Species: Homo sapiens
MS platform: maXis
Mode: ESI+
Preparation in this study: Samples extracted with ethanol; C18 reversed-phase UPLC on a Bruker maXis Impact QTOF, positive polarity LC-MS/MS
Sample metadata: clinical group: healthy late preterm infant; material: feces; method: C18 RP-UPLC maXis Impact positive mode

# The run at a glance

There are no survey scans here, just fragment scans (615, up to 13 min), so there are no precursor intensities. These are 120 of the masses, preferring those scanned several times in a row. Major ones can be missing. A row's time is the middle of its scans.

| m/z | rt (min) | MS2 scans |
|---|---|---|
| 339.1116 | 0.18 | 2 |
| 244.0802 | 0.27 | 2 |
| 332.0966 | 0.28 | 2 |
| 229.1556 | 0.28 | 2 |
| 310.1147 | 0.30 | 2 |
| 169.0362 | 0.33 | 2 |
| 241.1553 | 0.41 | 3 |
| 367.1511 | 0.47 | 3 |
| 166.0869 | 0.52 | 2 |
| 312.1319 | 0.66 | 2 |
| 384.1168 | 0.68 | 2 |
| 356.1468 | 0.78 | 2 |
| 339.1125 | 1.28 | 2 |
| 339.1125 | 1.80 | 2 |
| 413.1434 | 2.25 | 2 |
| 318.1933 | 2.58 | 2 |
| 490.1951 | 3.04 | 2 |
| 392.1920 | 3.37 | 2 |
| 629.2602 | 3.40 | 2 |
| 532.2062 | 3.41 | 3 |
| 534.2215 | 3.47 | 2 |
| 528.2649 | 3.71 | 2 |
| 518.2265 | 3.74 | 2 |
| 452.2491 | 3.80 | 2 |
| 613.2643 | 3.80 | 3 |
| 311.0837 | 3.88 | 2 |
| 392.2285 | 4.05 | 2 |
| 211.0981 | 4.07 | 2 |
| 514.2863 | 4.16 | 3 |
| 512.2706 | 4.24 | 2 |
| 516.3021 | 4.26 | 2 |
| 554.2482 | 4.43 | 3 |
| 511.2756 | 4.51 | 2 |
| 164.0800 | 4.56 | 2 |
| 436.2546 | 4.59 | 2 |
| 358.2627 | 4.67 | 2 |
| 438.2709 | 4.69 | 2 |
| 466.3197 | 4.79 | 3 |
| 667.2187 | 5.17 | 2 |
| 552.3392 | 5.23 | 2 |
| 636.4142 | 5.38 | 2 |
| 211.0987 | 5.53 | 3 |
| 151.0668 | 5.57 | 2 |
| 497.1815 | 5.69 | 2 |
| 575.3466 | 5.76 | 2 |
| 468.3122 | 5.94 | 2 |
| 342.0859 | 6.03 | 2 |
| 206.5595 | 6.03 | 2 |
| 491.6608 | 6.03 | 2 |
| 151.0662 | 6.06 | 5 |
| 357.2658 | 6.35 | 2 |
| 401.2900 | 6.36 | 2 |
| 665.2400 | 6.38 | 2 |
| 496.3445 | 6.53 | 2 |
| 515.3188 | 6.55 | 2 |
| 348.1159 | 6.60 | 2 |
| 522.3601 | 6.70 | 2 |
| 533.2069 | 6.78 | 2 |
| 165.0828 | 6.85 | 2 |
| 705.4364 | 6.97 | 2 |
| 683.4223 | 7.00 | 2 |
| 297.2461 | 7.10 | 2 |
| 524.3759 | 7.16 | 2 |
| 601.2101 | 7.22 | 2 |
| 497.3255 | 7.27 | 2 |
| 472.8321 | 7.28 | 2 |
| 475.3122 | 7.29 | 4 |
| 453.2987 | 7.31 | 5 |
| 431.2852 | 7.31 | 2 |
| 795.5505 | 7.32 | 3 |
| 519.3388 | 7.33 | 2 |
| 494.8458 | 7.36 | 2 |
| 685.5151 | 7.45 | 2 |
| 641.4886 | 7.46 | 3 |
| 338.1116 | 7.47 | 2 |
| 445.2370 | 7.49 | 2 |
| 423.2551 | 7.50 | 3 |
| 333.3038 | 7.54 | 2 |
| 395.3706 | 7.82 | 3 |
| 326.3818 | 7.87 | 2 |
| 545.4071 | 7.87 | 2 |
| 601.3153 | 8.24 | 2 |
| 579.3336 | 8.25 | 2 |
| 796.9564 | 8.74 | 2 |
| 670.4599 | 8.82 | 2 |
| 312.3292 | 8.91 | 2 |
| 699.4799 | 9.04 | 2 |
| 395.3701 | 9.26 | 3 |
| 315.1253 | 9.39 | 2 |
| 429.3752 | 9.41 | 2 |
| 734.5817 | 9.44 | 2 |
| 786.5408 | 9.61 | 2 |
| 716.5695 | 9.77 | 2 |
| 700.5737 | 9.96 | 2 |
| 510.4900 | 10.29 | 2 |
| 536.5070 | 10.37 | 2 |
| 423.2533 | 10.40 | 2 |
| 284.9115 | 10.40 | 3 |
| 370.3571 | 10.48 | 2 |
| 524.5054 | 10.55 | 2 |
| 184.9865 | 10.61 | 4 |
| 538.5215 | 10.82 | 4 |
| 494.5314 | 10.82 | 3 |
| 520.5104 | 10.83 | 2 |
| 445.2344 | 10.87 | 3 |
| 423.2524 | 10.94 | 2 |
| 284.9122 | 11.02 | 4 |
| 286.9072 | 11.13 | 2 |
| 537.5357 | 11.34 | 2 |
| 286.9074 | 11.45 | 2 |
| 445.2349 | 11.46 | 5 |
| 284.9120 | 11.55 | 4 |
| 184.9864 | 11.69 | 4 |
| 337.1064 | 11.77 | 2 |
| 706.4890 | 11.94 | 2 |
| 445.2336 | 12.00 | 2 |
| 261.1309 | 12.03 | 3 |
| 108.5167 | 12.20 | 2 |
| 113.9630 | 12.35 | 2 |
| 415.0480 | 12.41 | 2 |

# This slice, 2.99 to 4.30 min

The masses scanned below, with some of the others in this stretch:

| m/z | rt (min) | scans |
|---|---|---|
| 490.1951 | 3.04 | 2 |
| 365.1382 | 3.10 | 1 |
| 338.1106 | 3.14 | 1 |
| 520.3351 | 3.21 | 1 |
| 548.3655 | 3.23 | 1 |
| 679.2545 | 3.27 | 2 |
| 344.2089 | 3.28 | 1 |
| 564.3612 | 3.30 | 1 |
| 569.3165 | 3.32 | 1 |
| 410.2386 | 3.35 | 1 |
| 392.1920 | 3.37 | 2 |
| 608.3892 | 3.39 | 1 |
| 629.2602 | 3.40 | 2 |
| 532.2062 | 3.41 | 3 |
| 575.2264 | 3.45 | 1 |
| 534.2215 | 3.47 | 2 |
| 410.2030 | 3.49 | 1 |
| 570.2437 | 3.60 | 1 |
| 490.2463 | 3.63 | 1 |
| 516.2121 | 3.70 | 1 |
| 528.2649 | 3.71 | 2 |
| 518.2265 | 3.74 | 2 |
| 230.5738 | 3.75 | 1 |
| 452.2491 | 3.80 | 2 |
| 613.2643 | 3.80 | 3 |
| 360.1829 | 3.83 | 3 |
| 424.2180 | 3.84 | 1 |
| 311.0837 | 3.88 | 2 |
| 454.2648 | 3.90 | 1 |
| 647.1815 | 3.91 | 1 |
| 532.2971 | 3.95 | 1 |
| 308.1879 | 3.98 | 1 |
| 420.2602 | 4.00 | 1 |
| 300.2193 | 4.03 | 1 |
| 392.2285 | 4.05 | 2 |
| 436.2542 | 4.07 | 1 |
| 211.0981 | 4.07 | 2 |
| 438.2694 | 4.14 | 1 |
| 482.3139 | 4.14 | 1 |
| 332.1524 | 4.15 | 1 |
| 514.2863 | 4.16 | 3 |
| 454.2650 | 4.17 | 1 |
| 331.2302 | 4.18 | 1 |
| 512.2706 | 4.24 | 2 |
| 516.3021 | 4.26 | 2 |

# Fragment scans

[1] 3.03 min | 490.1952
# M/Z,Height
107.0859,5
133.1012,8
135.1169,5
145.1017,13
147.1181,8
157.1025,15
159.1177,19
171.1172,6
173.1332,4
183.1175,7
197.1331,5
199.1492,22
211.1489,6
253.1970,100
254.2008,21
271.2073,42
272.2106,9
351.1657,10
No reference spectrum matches. Formula: undetermined. Low-mass fragments fit 171.1172 C13H15+, 159.1177 C12H15+, 157.1025 C12H13+, 147.1181 C11H15+, 145.1017 C11H13+.

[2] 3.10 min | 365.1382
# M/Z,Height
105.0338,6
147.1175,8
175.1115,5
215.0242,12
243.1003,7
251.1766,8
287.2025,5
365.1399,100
Ion formula probably C20H22NaO5+. A better scan would help confirm this.
Peaks:
365.1399 precursor
175.1115 C12H15O+ (loss of C8H7NaO4)
147.1175 C11H15+
105.0338 C7H5O+

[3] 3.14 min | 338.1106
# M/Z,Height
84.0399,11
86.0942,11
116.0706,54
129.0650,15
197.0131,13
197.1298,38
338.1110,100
Ion formula probably C18H18NaO5+. What was isolated is the M+1 isotope of that ion.

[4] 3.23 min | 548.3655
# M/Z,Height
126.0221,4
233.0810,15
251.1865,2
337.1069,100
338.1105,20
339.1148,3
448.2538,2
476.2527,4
The ion is C24H54NO12+. A better scan would help confirm this. Much of the strong signal is not assigned to this ion.

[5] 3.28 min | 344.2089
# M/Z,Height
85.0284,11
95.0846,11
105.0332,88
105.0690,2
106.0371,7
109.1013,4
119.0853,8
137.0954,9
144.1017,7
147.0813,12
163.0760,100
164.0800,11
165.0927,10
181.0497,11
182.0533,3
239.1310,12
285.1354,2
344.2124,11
Tentatively the lipid CAR 10:2;O2 (C17H29NO6, [M+H]+).
Peaks:
181.0497 C9H9O4+
165.0927 C10H13O2+ (loss of C7H17NO4)
163.0760 C10H11O2+
147.0813 C10H11O+
144.1017 C7H14NO2+
137.0954 C9H13O+
119.0853 C9H11+
109.1013 C8H13+
105.0332 C7H5O+
95.0846 C7H11+
85.0284 C4H5O2+

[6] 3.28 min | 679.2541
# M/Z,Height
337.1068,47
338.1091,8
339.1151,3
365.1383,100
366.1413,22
Ion formula probably C38H40NaO10+. This ion alone may not settle the call.

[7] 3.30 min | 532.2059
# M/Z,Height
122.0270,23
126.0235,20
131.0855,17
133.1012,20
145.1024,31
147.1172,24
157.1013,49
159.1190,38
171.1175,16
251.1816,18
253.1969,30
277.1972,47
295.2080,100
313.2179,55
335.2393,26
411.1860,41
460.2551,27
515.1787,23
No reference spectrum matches. Formula: undetermined. Precursor loses NH3 to 515.1787. Low-mass fragments fit 171.1175 C13H15+, 157.1013 C12H13+, 147.1172 C11H15+, 145.1024 C11H13+.

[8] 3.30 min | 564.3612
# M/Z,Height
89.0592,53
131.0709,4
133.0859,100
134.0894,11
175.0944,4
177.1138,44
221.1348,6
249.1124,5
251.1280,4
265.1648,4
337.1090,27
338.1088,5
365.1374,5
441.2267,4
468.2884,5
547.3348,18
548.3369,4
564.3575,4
Tentative: dodecaethylene glycol (C24H50O13, [M+NH4]+), O(CCO)CCOCCOCCOCCOCCOCCOCCOCCOCCOCCOCCO, or a close isomer. Belongs to Organooxygen compounds.
Peaks:
564.3575 precursor
547.3348 C24H51O13+ (loss of NH3)
265.1648 C12H25O6+
221.1348 C17H17+
177.1138 C8H17O4+
133.0859 C6H13O3+
131.0709 C6H11O3+
89.0592 C4H9O2+

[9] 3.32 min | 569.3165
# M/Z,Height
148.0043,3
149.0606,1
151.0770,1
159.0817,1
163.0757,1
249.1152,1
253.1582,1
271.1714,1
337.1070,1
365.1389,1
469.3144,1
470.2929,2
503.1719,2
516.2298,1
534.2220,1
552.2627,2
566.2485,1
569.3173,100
Comes out with scan 8, and the two masses fit one molecule, C24H50O13, as [M+NH4]+ there and [M+Na]+ here. So this ion is probably C24H50NaO13+.

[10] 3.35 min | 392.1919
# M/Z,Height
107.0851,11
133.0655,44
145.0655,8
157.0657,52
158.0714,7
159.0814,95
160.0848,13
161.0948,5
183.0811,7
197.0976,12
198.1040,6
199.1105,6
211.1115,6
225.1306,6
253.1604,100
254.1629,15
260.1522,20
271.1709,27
The ion is C21H30NO4S+.
Peaks:
225.1306 C13H21OS+ (loss of C8H9NO3)
211.1115 C15H15O+ (loss of C6H15NO3S)
199.1105 C14H15O+ (loss of C7H15NO3S)
197.0976 C14H13O+ (loss of C7H17NO3S)
183.0811 C13H11O+
159.0814 C11H11O+
157.0657 C11H9O+
145.0655 C10H9O+
133.0655 C9H9O+
107.0851 C8H11+

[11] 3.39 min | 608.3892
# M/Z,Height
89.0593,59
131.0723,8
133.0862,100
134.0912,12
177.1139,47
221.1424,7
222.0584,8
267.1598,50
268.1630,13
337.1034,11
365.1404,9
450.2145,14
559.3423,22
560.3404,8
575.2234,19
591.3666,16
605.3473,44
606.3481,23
[M+NH4]+ of C26H54O14; best candidate, uncertain: HO-PEG13-OH, OCCOCCOCCOCCOCCOCCOCCOCCOCCOCCOCCOCCOCCO. Class: Organooxygen compounds.
Structure candidates for C26H54O14 [M+NH4]+, most likely first:
HO-PEG13-OH, OCCOCCOCCOCCOCCOCCOCCOCCOCCOCCOCCOCCOCCO: 0.67
something else: 0.33
Peaks:
267.1598 C15H23O4+
177.1139 C8H17O4+
133.0862 C6H13O3+
89.0593 C4H9O2+

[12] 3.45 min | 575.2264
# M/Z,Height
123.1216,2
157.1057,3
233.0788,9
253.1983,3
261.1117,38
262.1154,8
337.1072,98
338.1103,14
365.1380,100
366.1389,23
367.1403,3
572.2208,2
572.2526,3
Ion C31H36NaO9+, likely [M+Na]+ of C31H36O9; structure open.
Peaks:
233.0788 C11H14NaO4+

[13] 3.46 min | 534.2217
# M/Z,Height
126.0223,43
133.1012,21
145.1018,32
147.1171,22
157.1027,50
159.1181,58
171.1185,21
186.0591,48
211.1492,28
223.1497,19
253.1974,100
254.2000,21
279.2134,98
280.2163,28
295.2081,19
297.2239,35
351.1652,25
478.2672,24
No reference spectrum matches. Formula: undetermined. Low-mass fragments fit 159.1181 C12H15+, 147.1171 C11H15+, 145.1018 C11H13+.

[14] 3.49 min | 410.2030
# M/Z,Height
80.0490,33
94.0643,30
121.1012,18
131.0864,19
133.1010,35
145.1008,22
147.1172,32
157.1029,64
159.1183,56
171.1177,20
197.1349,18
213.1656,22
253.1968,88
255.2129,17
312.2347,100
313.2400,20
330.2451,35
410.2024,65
Ion formula probably C21H32NO5S+. This ion alone may not settle the call.
Peaks:
410.2024 precursor
330.2451 C21H32NO2+ (loss of SO3)
312.2347 C21H30NO+ (loss of H2O4S)
213.1656 C16H21+ (loss of C5H11NO5S)
197.1349 C12H21S+
171.1177 C13H15+
159.1183 C12H15+
157.1029 C12H13+
147.1172 C11H15+
145.1008 C11H13+
133.1010 C10H13+
131.0864 C10H11+
121.1012 C9H13+
94.0643 C6H8N+
80.0490 C5H6N+

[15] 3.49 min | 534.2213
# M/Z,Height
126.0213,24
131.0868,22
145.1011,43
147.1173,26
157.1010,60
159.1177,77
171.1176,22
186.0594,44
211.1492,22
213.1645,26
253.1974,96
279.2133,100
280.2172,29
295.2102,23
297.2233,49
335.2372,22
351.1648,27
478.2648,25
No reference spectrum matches. Formula: undetermined. Low-mass fragments fit 171.1176 C13H15+, 159.1177 C12H15+, 147.1173 C11H15+, 131.0868 C10H11+.

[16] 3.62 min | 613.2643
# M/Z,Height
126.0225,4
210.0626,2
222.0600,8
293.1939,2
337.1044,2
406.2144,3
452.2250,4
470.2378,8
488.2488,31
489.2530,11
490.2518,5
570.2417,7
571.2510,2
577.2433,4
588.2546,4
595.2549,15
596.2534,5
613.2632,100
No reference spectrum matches. Formula candidates: C28H41N2O13+ 0.35. Precursor loses H2O to 595.2549, 2 H2O to 577.2433.

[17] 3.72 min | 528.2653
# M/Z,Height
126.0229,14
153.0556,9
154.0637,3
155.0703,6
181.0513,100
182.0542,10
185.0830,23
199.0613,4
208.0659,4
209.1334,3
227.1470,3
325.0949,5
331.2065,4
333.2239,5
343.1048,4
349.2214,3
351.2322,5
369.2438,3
Ion formula probably C26H42NO8S+. The call may need more than this one scan.
Peaks:
351.2322 C24H31O2+
331.2065 C24H27O+
199.0613 C9H11O5+
181.0513 C9H9O4+
155.0703 C8H11O3+
153.0556 C8H9O3+
126.0229 C2H8NO3S+

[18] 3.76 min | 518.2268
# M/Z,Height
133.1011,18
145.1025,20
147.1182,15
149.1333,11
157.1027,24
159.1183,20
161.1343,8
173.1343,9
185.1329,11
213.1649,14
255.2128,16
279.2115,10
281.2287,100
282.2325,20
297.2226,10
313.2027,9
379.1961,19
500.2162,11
Ion formula probably C24H40NO7S2+.
Peaks:
500.2162 C24H38NO6S2+ (loss of H2O)
279.2115 C21H27+
213.1649 C16H21+
185.1329 C14H17+
173.1343 C13H17+
161.1343 C12H17+
159.1183 C12H15+
157.1027 C12H13+
149.1333 C11H17+
147.1182 C11H15+
145.1025 C11H13+
133.1011 C10H13+

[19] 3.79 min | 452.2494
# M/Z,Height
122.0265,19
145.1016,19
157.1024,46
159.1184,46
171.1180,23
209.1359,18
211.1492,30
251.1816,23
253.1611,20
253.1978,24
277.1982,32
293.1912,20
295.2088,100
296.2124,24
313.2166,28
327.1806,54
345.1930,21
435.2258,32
Ion C24H38NO5S+, likely [M+H]+ of C24H37NO5S; structure open. Class: Steroids and steroid derivatives.
Peaks:
327.1806 C21H27OS+
313.2166 C21H29O2+ (loss of C3H9NO3S)
293.1912 C21H25O+
277.1982 C18H29S+ (loss of C6H9NO5)
211.1492 C16H19+
209.1359 C13H21S+
171.1180 C13H15+
159.1184 C12H15+
157.1024 C12H13+
145.1016 C11H13+
122.0265 C3H8NO2S+

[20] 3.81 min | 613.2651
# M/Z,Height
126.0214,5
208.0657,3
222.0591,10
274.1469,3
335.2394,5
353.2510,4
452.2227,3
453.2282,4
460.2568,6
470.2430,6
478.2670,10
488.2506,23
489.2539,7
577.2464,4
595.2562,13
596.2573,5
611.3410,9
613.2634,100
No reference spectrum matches. Formula candidates: C35H35F2N4O4+ 0.49; C32H36F3N4O5+ 0.49. Precursor loses H2O to 595.2562.

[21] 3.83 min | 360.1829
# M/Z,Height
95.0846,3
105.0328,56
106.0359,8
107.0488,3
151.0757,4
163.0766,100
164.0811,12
[M+NH4]+ of C20H22O5; best candidate, uncertain: Di(propylene glycol) dibenzoate, CC(COCC(C)OC(=O)c1ccccc1)OC(=O)c1ccccc1.
Structure candidates for C20H22O5 [M+NH4]+, most likely first:
Di(propylene glycol) dibenzoate, CC(COCC(C)OC(=O)c1ccccc1)OC(=O)c1ccccc1: 0.63
2-(2-benzoyloxypropoxy)propyl benzoate, CC(COC(=O)c1ccccc1)OCC(C)OC(=O)c1ccccc1: 0.14
2-(1-benzoyloxypropan-2-yloxy)propyl benzoate, CC(COC(=O)c1ccccc1)OC(C)COC(=O)c1ccccc1: 0.06
3-(3-benzoyloxypropoxy)propyl benzoate, O=C(OCCCOCCCOC(=O)c1ccccc1)c1ccccc1: 0.04
something else: 0.13
Peaks:
163.0766 C10H11O2+ (loss of C10H15NO3)
105.0328 C7H5O+

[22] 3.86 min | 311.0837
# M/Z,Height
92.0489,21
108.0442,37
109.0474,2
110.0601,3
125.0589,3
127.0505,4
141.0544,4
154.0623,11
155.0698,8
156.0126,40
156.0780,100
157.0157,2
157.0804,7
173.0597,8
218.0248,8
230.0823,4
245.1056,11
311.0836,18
Likely Sulfadimethoxine, COc1cc(NS(=O)(=O)c2ccc(N)cc2)nc(OC)n1 (C12H14N4O4S, [M+H]+). Class: Benzene and substituted derivatives.
Structure candidates for C12H14N4O4S [M+H]+, most likely first:
Sulfadimethoxine, COc1cc(NS(=O)(=O)c2ccc(N)cc2)nc(OC)n1: 0.79
sulphamoprine, COc1cc(OC)nc(NS(=O)(=O)c2ccc(N)cc2)n1: 0.09
Sulfadoxine, COc1ncnc(NS(=O)(=O)c2ccc(N)cc2)c1OC: 0.05
something else: 0.07
Peaks:
311.0836 precursor
245.1056 C12H13N4O2+ (loss of H2O2S)
218.0248 C6H8N3O4S+ (piece *S(=O)(=O)Nc1cc(OC)nc(OC)n1)
156.0780 C6H10N3O2+ (piece *Nc1cc(OC)nc(OC)n1)
156.0126 C6H6NO2S+ (piece *S(=O)(=O)c1ccc(N)cc1)
155.0698 C8H11O3+ (loss of C4H4N4OS)
154.0623 C6H8N3O2+ (piece *Nc1cc(OC)nc(OC)n1)
108.0442 C6H6NO+
92.0489 C6H6N+ (piece *c1ccc(N)cc1)

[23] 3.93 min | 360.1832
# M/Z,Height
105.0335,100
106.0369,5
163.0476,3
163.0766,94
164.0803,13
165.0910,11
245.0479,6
[M+NH4]+ of C20H22O5; best candidate, uncertain: Di(propylene glycol) dibenzoate, CC(COCC(C)OC(=O)c1ccccc1)OC(=O)c1ccccc1. Class: Benzene and substituted derivatives.
Structure candidates for C20H22O5 [M+NH4]+, most likely first:
Di(propylene glycol) dibenzoate, CC(COCC(C)OC(=O)c1ccccc1)OC(=O)c1ccccc1: 0.62
2-(2-benzoyloxypropoxy)propyl benzoate, CC(COC(=O)c1ccccc1)OCC(C)OC(=O)c1ccccc1: 0.14
2-(1-benzoyloxypropan-2-yloxy)propyl benzoate, CC(COC(=O)c1ccccc1)OC(C)COC(=O)c1ccccc1: 0.06
3-(3-benzoyloxypropoxy)propyl benzoate, O=C(OCCCOCCCOC(=O)c1ccccc1)c1ccccc1: 0.04
something else: 0.14
Peaks:
165.0910 C10H13O2+ (loss of C10H13NO3)
163.0766 C10H11O2+ (loss of C10H15NO3)
105.0335 C7H5O+

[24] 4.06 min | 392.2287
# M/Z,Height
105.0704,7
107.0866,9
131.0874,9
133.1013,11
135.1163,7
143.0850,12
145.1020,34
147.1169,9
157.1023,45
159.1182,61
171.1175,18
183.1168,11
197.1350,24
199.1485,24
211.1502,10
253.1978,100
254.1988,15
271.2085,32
Ion formula probably C22H34NO3S+.
Peaks:
199.1485 C15H19+ (loss of C7H15NO3S)
197.1350 C12H21S+ (loss of C10H13NO3)
183.1168 C14H15+
171.1175 C13H15+
159.1182 C12H15+
157.1023 C12H13+
147.1169 C11H15+
145.1020 C11H13+
143.0850 C11H11+
135.1163 C10H15+
133.1013 C10H13+
107.0866 C8H11+
105.0704 C8H9+

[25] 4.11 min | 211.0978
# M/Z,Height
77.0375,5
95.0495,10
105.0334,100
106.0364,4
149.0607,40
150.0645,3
Likely 2-(2-Hydroxyethoxy)ethyl benzoate, O=C(OCCOCCO)c1ccccc1 (C11H14O4, [M+H]+). Class: Benzene and substituted derivatives.
Structure candidates for C11H14O4 [M+H]+, most likely first:
2-(2-Hydroxyethoxy)ethyl benzoate, O=C(OCCOCCO)c1ccccc1: 0.75
something else: 0.25
Peaks:
149.0607 C9H9O2+ (piece *CCOC(=O)c1ccccc1)
105.0334 C7H5O+ benzoyl
95.0495 C6H7O+ (loss of C5H8O3)
77.0375 C6H5+ phenyl

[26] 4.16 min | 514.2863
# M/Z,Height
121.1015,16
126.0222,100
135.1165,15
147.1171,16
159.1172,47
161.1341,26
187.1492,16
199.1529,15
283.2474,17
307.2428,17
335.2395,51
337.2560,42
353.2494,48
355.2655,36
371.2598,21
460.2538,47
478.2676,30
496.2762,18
Ion C26H44NO7S+, likely [M+H]+ of C26H43NO7S; structure open. Class: Steroids and steroid derivatives. A better scan would help confirm this.
Structure candidates for C26H43NO7S [M+H]+, most likely first:
CC(CCC(=O)NCCS(=O)(=O)O)C1CCC2C3C(OO)C=C4CC(O)CCC4(C)C3CCC12C (in silico): 0.05
CC(CCC(=O)NCCS(=O)(=O)O)C1CCC2C3C(=O)C(O)C4CC(O)CCC4(C)C3CCC12C (in silico): 0.04
7-oxo-taurodeoxycholate, CC(CCC(=O)NCCS(=O)(=O)O)C1CCC2C3C(=O)CC4CC(O)CCC4(C)C3CC(O)C12C: 0.04
something else: 0.87
Peaks:
496.2762 C26H42NO6S+ (loss of H2O)
460.2538 C26H38NO4S+ (loss of 3 H2O)
307.2428 C23H31+
283.2474 C18H35S+
199.1529 C12H23S+
187.1492 C14H19+
161.1341 C12H17+
159.1172 C12H15+
147.1171 C11H15+
135.1165 C10H15+
126.0222 C2H8NO3S+
121.1015 C9H13+

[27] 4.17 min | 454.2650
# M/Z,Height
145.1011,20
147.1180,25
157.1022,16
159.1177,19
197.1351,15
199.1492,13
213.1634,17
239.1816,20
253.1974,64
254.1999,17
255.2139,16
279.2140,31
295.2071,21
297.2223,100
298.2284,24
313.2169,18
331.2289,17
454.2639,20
The ion is C24H40NO5S+.
Peaks:
454.2639 precursor
313.2169 C21H29O2+
297.2223 C21H29O+
279.2140 C18H31S+ (loss of C6H9NO5)
255.2139 C16H31S+ (loss of C8H9NO5)
213.1634 C16H21+
199.1492 C15H19+
197.1351 C12H21S+
159.1177 C12H15+
157.1022 C12H13+
147.1180 C11H15+
145.1011 C11H13+

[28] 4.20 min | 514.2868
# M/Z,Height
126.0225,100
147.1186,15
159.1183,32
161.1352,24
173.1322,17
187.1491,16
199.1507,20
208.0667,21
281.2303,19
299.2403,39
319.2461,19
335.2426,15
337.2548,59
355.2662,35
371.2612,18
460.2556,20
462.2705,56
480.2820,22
Ion formula probably C26H44NO7S+. Class: Steroids and steroid derivatives.
Peaks:
460.2556 C26H38NO4S+ (loss of 3 H2O)
299.2403 C18H35OS+
281.2303 C18H33S+
199.1507 C12H23S+
187.1491 C14H19+
173.1322 C13H17+
161.1352 C9H21S+
159.1183 C12H15+
126.0225 C2H8NO3S+

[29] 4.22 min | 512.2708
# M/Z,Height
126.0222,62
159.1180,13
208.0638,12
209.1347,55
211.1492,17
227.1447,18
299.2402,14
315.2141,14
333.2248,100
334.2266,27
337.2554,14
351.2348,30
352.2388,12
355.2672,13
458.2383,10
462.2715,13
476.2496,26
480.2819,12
The ion is C26H42NO7S+. Class: Steroids and steroid derivatives.
Structure candidates for C26H41NO7S [M+H]+, most likely first:
CC(CCC(=O)NCCS(=O)(=O)O)C1CCC2C3C(O)CC4=CC(=O)CCC4(C)C3CC(O)C12C (in silico): 0.08
CC(CCC(=O)NCCS(=O)(=O)O)C1CC(=O)C2=C3CCC4CC(O)CCC4(C)C3CC(O)C21C (in silico): 0.03
something else: 0.89
Peaks:
476.2496 C26H38NO5S+ (loss of 2 H2O)
458.2383 C26H36NO4S+ (loss of 3 H2O)
355.2672 C21H39O2S+ (loss of C5H3NO5)
227.1447 C16H19O+
211.1492 C16H19+
208.0638 C7H14NO4S+
159.1180 C12H15+
126.0222 C2H8NO3S+

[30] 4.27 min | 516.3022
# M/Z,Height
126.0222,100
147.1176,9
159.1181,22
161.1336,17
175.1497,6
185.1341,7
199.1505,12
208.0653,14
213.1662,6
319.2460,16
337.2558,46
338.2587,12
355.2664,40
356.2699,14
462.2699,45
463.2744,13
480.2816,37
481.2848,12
Ion C26H46NO7S+, likely [M+H]+ of C26H45NO7S; structure open. Class: Steroids and steroid derivatives.
Peaks:
480.2816 C26H42NO5S+ (loss of 2 H2O)
462.2699 C26H40NO4S+ (loss of 3 H2O)
213.1662 C13H25S+
208.0653 C7H14NO4S+
199.1505 C12H23S+
185.1341 C14H17+
175.1497 C13H19+
161.1336 C12H17+
159.1181 C12H15+
147.1176 C11H15+
126.0222 C2H8NO3S+

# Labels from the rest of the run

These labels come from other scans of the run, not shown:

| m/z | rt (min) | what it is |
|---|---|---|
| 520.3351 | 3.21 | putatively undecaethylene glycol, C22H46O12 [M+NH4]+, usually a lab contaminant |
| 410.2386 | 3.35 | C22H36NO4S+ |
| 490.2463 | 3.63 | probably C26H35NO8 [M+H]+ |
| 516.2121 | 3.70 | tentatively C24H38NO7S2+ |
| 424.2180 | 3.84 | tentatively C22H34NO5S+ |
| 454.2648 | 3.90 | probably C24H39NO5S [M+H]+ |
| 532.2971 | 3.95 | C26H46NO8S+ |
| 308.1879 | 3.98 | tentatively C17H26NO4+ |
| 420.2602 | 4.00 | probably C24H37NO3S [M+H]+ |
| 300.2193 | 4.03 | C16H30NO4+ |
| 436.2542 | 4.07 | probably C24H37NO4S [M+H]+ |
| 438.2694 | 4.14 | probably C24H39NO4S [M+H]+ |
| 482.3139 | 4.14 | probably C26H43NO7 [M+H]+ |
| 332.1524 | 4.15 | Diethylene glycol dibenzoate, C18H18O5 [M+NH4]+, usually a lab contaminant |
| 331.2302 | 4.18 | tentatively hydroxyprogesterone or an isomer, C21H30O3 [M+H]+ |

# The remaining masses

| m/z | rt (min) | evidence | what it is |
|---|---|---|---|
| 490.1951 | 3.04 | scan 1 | unknown |
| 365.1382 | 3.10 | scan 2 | tentatively C20H22NaO5+ |
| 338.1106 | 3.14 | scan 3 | perhaps an isotope peak of C18H18NaO5+ |
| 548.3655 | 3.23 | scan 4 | probably C24H54NO12+ (the spectrum may be mixed) |
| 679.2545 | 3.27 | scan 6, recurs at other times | tentatively C38H40NaO10+ (perhaps background, or a peak's tail) |
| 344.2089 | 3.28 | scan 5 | tentatively CAR 10:2;O2, C17H29NO6 [M+H]+ |
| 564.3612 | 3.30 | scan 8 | tentatively dodecaethylene glycol or an isomer, C24H50O13 [M+NH4]+, usually a lab contaminant |
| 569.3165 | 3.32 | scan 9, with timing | probably [M+Na]+ of the molecule that gives 564.3612 (tentatively dodecaethylene glycol or an isomer), usually a lab contaminant |
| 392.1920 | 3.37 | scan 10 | C21H30NO4S+ |
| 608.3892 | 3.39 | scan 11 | tentatively HO-PEG13-OH, C26H54O14 [M+NH4]+, usually a lab contaminant |
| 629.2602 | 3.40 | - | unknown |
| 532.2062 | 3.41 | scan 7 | unknown |
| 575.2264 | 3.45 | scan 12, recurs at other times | probably C31H36O9 [M+Na]+ (perhaps background, or a peak's tail) |
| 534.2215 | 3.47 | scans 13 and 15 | unknown |
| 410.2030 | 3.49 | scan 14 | tentatively C21H32NO5S+ |
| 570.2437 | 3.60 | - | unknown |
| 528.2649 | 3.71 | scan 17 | tentatively C26H42NO8S+ |
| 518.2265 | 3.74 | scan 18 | tentatively C24H40NO7S2+ |
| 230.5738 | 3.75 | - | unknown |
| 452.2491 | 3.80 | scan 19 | probably C24H37NO5S [M+H]+ |
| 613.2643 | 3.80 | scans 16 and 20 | unknown |
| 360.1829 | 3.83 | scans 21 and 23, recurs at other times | tentatively Di(propylene glycol) dibenzoate, C20H22O5 [M+NH4]+, usually a lab contaminant (perhaps background, or a peak's tail) |
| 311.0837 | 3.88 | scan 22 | likely Sulfadimethoxine, C12H14N4O4S [M+H]+, often an added standard |
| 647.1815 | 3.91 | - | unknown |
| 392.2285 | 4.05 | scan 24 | tentatively C22H34NO3S+ |
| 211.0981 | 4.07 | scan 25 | likely 2-(2-Hydroxyethoxy)ethyl benzoate, C11H14O4 [M+H]+, usually a lab contaminant |
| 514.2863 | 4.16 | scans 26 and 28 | probably C26H43NO7S [M+H]+ |
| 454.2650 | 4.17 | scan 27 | C24H40NO5S+ |
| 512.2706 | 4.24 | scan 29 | C26H42NO7S+ |
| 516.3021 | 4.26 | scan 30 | probably C26H45NO7S [M+H]+ |

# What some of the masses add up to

- At 3.30 min, 2 masses probably come from one molecule, tentatively dodecaethylene glycol or an isomer (C24H50O13), usually a lab contaminant: 564.3612 [M+NH4]+ and 569.3165 [M+Na]+.